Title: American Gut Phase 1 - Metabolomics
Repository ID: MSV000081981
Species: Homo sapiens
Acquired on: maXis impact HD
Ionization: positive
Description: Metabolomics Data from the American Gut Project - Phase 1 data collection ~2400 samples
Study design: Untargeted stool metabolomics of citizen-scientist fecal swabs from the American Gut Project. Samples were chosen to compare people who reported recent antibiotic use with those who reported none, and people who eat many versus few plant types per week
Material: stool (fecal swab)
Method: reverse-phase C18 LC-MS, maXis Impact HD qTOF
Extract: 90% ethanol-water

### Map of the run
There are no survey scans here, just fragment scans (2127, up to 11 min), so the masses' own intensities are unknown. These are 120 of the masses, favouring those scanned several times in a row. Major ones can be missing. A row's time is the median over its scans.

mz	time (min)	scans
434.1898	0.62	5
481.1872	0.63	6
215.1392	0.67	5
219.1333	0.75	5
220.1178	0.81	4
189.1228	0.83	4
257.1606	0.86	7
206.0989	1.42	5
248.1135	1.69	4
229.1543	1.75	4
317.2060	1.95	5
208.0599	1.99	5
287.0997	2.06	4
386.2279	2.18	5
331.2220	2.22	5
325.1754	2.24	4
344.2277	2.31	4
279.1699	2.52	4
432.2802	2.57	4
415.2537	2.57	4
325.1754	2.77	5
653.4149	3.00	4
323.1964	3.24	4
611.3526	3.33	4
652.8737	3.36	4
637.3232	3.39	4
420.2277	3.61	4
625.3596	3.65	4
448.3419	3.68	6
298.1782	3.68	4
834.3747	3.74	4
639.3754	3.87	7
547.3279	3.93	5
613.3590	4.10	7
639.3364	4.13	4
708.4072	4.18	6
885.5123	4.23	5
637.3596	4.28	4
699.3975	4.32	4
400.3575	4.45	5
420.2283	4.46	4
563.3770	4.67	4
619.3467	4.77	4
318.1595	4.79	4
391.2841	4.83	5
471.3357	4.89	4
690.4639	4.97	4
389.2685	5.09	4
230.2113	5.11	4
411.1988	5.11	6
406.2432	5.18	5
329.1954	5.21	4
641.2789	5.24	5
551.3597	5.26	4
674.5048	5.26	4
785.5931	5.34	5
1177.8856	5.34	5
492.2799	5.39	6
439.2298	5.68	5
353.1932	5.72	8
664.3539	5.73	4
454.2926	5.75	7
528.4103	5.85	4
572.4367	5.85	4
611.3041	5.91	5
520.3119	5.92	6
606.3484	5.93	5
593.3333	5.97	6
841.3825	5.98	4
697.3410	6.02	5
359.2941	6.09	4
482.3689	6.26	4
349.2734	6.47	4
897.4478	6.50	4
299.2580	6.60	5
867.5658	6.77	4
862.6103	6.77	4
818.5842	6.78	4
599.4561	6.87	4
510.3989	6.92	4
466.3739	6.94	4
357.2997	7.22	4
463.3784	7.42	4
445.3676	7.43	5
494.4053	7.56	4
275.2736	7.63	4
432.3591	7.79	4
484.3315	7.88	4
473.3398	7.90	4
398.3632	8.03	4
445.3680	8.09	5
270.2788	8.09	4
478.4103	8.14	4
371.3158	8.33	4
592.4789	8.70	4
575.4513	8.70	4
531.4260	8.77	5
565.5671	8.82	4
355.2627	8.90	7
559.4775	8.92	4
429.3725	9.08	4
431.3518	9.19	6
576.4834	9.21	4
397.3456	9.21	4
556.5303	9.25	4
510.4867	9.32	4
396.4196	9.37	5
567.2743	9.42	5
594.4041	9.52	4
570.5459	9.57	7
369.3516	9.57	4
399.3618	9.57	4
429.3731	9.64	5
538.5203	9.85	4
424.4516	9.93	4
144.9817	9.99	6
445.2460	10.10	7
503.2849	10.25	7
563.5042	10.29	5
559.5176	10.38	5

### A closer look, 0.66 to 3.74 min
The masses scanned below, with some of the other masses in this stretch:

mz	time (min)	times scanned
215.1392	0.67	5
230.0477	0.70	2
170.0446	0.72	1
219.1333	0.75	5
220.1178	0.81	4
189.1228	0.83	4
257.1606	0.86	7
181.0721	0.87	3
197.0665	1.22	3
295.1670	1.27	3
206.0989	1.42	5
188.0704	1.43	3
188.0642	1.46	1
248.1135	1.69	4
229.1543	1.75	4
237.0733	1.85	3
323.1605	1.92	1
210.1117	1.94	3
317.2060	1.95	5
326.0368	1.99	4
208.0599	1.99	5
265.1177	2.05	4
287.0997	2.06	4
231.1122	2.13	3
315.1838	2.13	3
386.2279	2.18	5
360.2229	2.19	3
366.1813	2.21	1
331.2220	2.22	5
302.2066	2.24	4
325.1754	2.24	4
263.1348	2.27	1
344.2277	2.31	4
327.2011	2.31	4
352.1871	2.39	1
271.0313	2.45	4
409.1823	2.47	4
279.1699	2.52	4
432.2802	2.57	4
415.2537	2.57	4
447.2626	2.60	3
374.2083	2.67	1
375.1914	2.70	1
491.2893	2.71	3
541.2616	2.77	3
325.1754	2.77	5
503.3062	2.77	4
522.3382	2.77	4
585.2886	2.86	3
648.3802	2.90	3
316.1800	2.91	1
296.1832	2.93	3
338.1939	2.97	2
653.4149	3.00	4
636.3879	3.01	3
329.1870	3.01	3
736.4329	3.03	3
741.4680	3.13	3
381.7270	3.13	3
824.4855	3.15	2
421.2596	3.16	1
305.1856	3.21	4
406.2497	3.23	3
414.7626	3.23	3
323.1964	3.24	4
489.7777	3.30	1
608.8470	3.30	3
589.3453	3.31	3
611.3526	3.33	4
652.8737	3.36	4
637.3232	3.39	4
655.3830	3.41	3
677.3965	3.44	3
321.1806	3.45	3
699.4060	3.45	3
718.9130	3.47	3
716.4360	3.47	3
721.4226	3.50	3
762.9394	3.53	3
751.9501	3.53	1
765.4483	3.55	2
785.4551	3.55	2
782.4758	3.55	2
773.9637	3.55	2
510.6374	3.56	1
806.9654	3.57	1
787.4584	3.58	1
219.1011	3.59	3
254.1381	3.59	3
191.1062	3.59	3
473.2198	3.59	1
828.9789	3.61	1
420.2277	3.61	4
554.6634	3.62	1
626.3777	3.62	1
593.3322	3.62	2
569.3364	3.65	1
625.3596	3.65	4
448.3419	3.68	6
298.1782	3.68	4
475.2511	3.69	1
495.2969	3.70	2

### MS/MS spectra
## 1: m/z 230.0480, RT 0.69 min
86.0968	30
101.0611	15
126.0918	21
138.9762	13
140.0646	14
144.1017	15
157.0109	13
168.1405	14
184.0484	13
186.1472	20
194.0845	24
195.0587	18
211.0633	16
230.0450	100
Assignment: By mass alone: 126.0918 C7H12NO+.

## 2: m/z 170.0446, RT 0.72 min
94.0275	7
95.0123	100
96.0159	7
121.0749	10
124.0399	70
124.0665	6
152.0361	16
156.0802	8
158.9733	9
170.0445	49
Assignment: Tentative composition C7H8NO4+. May be an in-source fragment.

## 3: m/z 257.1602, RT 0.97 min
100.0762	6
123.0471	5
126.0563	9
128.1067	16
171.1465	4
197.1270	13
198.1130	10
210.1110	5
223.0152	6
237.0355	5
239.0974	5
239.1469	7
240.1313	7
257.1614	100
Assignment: Tentative formulas, best first: C11H21N4O3+ 0.68. The first would be C11H20N4O3 as [M+H]+. By mass alone: 128.1067 C7H14NO+, 100.0762 C5H10NO+.

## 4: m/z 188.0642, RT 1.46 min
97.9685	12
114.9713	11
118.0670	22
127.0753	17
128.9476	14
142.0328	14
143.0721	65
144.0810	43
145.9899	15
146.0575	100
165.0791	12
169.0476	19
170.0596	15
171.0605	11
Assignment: Unknown.

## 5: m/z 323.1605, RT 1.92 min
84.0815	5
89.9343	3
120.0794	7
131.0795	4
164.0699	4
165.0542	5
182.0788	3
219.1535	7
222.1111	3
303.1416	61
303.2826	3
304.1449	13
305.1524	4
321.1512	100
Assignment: Tentative composition C16H23N2O5+. The call may need more than this one scan. Some main peaks are unassigned, so the spectrum may be mixed.

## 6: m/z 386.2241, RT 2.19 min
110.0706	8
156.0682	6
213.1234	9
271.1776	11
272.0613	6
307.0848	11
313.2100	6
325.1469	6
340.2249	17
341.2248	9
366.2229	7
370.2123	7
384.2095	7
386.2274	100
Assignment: By mass alone: 110.0706 C5H8N3+. Possible markers: 110.0706 (histidine immonium).

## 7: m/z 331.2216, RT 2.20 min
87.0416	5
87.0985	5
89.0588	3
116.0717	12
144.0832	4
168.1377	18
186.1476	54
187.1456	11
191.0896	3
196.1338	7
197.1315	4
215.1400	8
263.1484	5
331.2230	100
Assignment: Tentative composition C16H31N2O5+. The call may need more than this one scan.
Chance of each structure for C16H30N2O5 [M+H]+: 0.07 NC(CCCCNC(=O)CCCCCCCCC(=O)O)C(=O)O (in silico) | 0.05 NCCCCC(NC(=O)CCCCCCCCC(=O)O)C(=O)O (in silico) | 0.88 none of these

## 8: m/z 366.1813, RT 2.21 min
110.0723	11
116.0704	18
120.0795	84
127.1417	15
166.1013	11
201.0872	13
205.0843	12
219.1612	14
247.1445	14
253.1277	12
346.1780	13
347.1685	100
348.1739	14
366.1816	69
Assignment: By mass alone: 120.0795 C8H10N+, 116.0704 C5H10NO2+. Possible markers: 120.0795 (phenylalanine immonium).

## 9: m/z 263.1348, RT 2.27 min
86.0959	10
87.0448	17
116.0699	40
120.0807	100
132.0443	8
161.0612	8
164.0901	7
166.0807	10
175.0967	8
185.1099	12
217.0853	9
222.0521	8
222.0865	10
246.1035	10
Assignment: By mass alone: 120.0807 C8H10N+, 116.0699 C5H10NO2+, 86.0959 C5H12N+. Possible markers: 120.0807 (phenylalanine immonium).

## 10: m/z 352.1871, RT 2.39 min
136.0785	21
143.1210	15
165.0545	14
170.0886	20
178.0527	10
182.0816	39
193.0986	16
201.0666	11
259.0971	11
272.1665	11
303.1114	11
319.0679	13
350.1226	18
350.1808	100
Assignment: Tentative composition C17H26N3O5+.

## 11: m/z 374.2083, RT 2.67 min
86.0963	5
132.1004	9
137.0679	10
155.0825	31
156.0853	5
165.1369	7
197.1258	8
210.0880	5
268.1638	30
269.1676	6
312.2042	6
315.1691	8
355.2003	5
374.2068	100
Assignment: By mass alone: 86.0963 C5H12N+. Possible markers: 86.0963 (leucine or isoleucine immonium).

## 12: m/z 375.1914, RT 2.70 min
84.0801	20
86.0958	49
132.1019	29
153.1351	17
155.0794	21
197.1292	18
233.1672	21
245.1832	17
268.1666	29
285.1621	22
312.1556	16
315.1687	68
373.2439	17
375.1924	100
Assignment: Tentative composition C20H27N2O5+.

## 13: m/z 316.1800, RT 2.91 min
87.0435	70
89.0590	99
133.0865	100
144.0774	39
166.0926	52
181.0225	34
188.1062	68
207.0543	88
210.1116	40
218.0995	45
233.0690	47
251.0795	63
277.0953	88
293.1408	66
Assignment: By mass alone: 89.0590 C4H9O2+, 87.0435 C4H7O2+. Possible markers: 89.0590 (polyethylene glycol unit).

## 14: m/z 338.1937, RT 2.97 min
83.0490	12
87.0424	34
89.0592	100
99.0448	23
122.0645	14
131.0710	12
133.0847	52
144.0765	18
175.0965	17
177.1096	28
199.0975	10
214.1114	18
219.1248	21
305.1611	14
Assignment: By mass alone: 89.0592 C4H9O2+. Possible markers: 89.0592 (polyethylene glycol unit).

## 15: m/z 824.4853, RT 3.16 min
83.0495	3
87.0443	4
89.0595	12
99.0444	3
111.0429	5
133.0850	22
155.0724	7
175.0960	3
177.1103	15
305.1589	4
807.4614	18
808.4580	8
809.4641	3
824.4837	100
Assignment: By mass alone: 99.0444 C5H7O2+, 89.0595 C4H9O2+, 87.0443 C4H7O2+, 83.0495 C5H7O+. Possible markers: 89.0595 (polyethylene glycol unit).

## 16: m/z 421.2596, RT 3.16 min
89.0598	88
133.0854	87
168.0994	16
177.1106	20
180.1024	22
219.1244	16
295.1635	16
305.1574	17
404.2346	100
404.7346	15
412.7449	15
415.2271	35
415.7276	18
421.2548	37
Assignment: By mass alone: 89.0598 C4H9O2+. Possible markers: 89.0598 (polyethylene glycol unit).

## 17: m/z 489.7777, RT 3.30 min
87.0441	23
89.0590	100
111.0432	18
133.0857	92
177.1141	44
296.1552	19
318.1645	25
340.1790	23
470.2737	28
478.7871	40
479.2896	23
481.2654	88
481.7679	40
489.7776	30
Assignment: By mass alone: 133.0857 C6H13O3+, 89.0590 C4H9O2+, 87.0441 C4H7O2+. Possible markers: 133.0857 (polyethylene glycol unit), 89.0590 (polyethylene glycol unit).

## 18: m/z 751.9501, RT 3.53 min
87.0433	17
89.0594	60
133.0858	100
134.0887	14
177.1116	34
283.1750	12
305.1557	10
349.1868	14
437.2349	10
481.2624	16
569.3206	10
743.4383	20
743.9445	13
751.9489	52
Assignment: By mass alone: 133.0858 C6H13O3+, 89.0594 C4H9O2+, 87.0433 C4H7O2+. Possible markers: 133.0858 (polyethylene glycol unit), 89.0594 (polyethylene glycol unit).

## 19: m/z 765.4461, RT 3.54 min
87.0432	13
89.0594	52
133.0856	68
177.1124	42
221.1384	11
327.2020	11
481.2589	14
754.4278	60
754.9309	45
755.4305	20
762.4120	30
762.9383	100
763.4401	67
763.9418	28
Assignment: By mass alone: 89.0594 C4H9O2+, 87.0432 C4H7O2+. Possible markers: 89.0594 (polyethylene glycol unit).

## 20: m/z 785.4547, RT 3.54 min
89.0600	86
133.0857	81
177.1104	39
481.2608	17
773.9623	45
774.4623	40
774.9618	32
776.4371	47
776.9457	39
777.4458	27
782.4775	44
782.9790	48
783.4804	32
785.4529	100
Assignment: By mass alone: 133.0857 C6H13O3+, 89.0600 C4H9O2+. Possible markers: 133.0857 (polyethylene glycol unit), 89.0600 (polyethylene glycol unit).

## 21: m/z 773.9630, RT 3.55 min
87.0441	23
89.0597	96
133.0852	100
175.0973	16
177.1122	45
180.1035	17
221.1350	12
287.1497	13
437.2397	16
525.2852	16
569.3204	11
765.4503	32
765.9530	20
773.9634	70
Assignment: By mass alone: 89.0597 C4H9O2+, 87.0441 C4H7O2+. Possible markers: 89.0597 (polyethylene glycol unit).

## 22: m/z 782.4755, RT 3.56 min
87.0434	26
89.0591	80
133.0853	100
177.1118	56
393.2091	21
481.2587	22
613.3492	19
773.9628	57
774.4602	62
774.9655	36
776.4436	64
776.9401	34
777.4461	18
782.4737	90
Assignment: By mass alone: 89.0591 C4H9O2+, 87.0434 C4H7O2+. Possible markers: 89.0591 (polyethylene glycol unit).

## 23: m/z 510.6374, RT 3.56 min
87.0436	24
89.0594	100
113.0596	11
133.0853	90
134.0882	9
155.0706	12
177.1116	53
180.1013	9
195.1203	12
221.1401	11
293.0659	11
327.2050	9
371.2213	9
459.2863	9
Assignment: By mass alone: 155.0706 C8H11O3+, 113.0596 C6H9O2+, 89.0594 C4H9O2+, 87.0436 C4H7O2+. Possible markers: 89.0594 (polyethylene glycol unit).

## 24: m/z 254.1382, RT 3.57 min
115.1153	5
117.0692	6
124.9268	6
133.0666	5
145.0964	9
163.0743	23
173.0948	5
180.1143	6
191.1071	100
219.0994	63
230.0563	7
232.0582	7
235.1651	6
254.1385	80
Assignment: Tentative composition C13H20NO4+. A better scan would help confirm this.

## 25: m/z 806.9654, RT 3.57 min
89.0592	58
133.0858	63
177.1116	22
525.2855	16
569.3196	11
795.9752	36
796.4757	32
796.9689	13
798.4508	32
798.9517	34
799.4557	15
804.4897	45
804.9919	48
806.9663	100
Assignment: By mass alone: 133.0858 C6H13O3+, 89.0592 C4H9O2+. Possible markers: 133.0858 (polyethylene glycol unit), 89.0592 (polyethylene glycol unit).

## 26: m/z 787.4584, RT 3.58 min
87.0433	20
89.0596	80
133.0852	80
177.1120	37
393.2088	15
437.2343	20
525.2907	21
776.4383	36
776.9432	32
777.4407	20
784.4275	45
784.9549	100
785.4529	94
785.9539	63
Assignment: By mass alone: 89.0596 C4H9O2+, 87.0433 C4H7O2+. Possible markers: 89.0596 (polyethylene glycol unit).

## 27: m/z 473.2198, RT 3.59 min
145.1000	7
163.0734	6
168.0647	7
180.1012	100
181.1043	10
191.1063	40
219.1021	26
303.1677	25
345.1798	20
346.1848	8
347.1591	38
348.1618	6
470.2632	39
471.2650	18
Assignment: By mass alone: 145.1000 C11H13+.

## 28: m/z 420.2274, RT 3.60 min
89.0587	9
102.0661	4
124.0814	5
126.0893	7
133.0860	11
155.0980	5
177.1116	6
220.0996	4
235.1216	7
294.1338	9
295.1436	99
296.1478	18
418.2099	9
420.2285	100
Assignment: Tentative composition C25H30N3O3+.

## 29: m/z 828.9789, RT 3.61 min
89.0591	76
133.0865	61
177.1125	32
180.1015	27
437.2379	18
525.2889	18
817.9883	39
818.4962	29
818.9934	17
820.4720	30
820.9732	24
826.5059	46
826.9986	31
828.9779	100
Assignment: By mass alone: 89.0591 C4H9O2+. Possible markers: 89.0591 (polyethylene glycol unit).

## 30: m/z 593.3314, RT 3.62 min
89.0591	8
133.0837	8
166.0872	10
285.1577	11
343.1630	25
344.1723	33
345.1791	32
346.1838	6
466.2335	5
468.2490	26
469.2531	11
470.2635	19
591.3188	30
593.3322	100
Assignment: C33H45N4O6+; most likely C33H44N4O6 as [M+H]+. No structure assigned. Class: Tetrapyrroles and derivatives.
Chance of each structure for C33H44N4O6 [M+H]+: 0.12 CCC1=C(C)C(=O)NC1CC1=NC(=Cc2[nH]c(CC3NC(=O)C(CC)C3C)c(C)c2CCC(=O)O)C(CCC(=O)O)=C1C (in silico) | 0.04 CCC=C(C)C(Cc1[nH]c(C=C2N=C(CC3NC(=O)C(C)=C3CC)C(C)=C2CCC(=O)O)c(CCC(=O)O)c1C)NC=O | 0.84 none of these

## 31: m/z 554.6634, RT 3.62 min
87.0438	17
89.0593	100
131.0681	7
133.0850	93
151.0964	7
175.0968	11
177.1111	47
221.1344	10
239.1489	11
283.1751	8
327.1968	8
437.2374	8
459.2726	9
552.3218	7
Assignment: By mass alone: 89.0593 C4H9O2+, 87.0438 C4H7O2+. Possible markers: 89.0593 (polyethylene glycol unit).

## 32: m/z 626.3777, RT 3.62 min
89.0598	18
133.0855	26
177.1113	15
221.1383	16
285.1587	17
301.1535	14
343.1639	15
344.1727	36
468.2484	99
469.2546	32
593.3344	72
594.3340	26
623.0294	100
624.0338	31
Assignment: By mass alone: 89.0598 C4H9O2+. Possible markers: 89.0598 (polyethylene glycol unit).

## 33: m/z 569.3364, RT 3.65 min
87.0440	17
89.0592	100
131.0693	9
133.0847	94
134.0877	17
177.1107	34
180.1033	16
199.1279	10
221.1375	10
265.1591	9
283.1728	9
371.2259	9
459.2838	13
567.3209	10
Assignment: By mass alone: 89.0592 C4H9O2+, 87.0440 C4H7O2+. Possible markers: 89.0592 (polyethylene glycol unit).

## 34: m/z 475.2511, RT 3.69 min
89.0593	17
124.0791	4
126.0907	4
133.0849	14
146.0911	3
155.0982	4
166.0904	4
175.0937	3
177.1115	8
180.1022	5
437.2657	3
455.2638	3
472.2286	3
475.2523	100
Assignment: Tentative composition C21H40NaO10+. Another ion of the same compound would help confirm this.

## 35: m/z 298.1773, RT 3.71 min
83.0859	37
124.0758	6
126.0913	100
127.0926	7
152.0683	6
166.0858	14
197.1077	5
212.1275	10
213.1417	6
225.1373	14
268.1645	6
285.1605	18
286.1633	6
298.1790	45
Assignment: By mass alone: 126.0913 C7H12NO+, 124.0758 C7H10NO+, 83.0859 C6H11+.

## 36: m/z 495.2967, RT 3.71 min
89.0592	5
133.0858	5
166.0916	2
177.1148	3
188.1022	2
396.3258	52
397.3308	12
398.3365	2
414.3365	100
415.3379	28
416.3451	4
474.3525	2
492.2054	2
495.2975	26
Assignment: Tentative composition C28H39N4O4+. The call may need more than this one scan. Some main peaks are unassigned, so the spectrum may be mixed.

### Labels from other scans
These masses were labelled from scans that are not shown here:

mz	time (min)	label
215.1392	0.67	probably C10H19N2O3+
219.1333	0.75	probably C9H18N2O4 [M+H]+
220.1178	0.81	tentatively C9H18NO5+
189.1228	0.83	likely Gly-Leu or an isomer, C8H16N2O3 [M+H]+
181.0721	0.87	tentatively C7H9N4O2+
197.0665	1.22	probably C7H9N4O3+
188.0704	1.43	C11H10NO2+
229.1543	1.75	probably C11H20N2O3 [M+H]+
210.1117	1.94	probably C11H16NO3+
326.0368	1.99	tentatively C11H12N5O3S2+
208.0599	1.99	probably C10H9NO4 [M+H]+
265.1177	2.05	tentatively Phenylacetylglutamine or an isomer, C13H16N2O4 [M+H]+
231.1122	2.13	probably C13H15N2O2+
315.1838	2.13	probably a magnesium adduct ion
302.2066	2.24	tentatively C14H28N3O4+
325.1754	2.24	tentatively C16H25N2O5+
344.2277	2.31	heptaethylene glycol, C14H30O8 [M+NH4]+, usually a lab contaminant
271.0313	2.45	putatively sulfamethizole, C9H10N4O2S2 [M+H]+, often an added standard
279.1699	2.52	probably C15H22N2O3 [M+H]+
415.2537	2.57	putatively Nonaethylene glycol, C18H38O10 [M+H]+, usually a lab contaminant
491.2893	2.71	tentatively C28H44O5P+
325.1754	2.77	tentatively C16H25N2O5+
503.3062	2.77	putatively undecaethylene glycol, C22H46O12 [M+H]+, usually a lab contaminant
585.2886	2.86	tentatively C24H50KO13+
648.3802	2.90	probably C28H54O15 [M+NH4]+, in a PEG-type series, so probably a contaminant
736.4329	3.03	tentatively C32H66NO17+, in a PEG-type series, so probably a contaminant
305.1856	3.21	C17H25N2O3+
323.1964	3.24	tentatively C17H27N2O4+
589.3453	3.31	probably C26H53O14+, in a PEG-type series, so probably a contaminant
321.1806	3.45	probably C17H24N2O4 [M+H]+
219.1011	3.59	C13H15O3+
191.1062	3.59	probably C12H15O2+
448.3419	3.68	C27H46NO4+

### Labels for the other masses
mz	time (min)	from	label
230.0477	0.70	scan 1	unlabelled
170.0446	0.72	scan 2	tentatively C7H8NO4+
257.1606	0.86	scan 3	unlabelled
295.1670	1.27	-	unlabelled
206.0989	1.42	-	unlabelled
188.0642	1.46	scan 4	unlabelled
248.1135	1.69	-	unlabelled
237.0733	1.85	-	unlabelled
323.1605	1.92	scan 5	tentatively C16H23N2O5+ (the spectrum may be mixed)
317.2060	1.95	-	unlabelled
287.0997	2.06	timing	probably [M+Na]+ of the molecule that gives 265.1177 (tentatively Phenylacetylglutamine or an isomer)
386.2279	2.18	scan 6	unlabelled
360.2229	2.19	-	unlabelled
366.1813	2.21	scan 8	unlabelled
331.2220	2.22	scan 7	tentatively C16H31N2O5+
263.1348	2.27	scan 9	unlabelled
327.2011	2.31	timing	probably [M+H]+ of the molecule that gives 344.2277 (heptaethylene glycol), usually a lab contaminant
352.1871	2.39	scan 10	tentatively C17H26N3O5+
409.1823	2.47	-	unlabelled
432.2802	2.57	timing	probably [M+NH4]+ of the molecule that gives 415.2537 (putatively Nonaethylene glycol), usually a lab contaminant
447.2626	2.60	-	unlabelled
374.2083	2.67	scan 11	unlabelled
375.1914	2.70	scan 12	tentatively C20H27N2O5+
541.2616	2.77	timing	probably [M+K]+ of the molecule that gives 503.3062 (putatively undecaethylene glycol), usually a lab contaminant
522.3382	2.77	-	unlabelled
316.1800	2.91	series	likely a PEG-type polymer or detergent, in a series with steps of C2H4O
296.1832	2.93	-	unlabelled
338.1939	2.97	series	likely a PEG-type polymer or detergent, in a series with steps of C2H4O
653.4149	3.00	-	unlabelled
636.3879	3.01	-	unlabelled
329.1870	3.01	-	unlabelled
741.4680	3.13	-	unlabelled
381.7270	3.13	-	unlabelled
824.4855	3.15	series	likely a PEG-type polymer or detergent, in a series with steps of C2H4O
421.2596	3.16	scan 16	unlabelled
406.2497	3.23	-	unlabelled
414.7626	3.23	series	likely a PEG-type polymer or detergent, in a series with steps of C2H4O
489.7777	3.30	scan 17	unlabelled
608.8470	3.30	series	likely a PEG-type polymer or detergent, in a series with steps of C2H4O
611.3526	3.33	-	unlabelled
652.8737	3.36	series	likely a PEG-type polymer or detergent, in a series with steps of C2H4O
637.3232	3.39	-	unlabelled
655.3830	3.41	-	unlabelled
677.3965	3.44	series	likely a PEG-type polymer or detergent, in a series with steps of C2H4O
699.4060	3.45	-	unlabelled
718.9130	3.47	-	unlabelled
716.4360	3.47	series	likely a PEG-type polymer or detergent, in a series with steps of C2H4O
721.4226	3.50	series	likely a PEG-type polymer or detergent, in a series with steps of C2H4O
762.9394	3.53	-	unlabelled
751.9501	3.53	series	likely a PEG-type polymer or detergent, in a series with steps of C2H4O
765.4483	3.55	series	likely a PEG-type polymer or detergent, in a series with steps of C2H4O
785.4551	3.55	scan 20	unlabelled
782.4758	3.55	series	likely a PEG-type polymer or detergent, in a series with steps of C2H4O
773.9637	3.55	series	likely a PEG-type polymer or detergent, in a series with steps of C2H4O
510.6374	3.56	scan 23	unlabelled
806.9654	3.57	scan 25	unlabelled
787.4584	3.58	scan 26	unlabelled
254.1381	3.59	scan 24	tentatively C13H20NO4+
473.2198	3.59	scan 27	unlabelled
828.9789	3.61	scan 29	unlabelled
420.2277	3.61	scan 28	tentatively C25H30N3O3+
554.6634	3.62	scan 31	unlabelled
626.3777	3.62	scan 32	unlabelled
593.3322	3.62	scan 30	probably C33H44N4O6 [M+H]+
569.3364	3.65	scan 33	unlabelled
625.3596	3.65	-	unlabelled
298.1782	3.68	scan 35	unlabelled
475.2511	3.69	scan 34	tentatively C21H40NaO10+
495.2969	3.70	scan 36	tentatively C28H39N4O4+ (the spectrum may be mixed)

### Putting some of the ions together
- At 2.05 min, 2 masses probably come from one molecule, tentatively Phenylacetylglutamine or an isomer (C13H16N2O4): 265.1177 [M+H]+ and 287.0997 [M+Na]+.
- At 2.31 min, 2 masses probably come from one molecule, heptaethylene glycol (C14H30O8), usually a lab contaminant: 344.2277 [M+NH4]+ and 327.2011 [M+H]+.
- At 2.57 min, 2 masses probably come from one molecule, putatively Nonaethylene glycol (C18H38O10), usually a lab contaminant: 415.2537 [M+H]+ and 432.2802 [M+NH4]+.
- At 2.77 min, 2 masses probably come from one molecule, putatively undecaethylene glycol (C22H46O12), usually a lab contaminant: 503.3062 [M+H]+ and 541.2616 [M+K]+.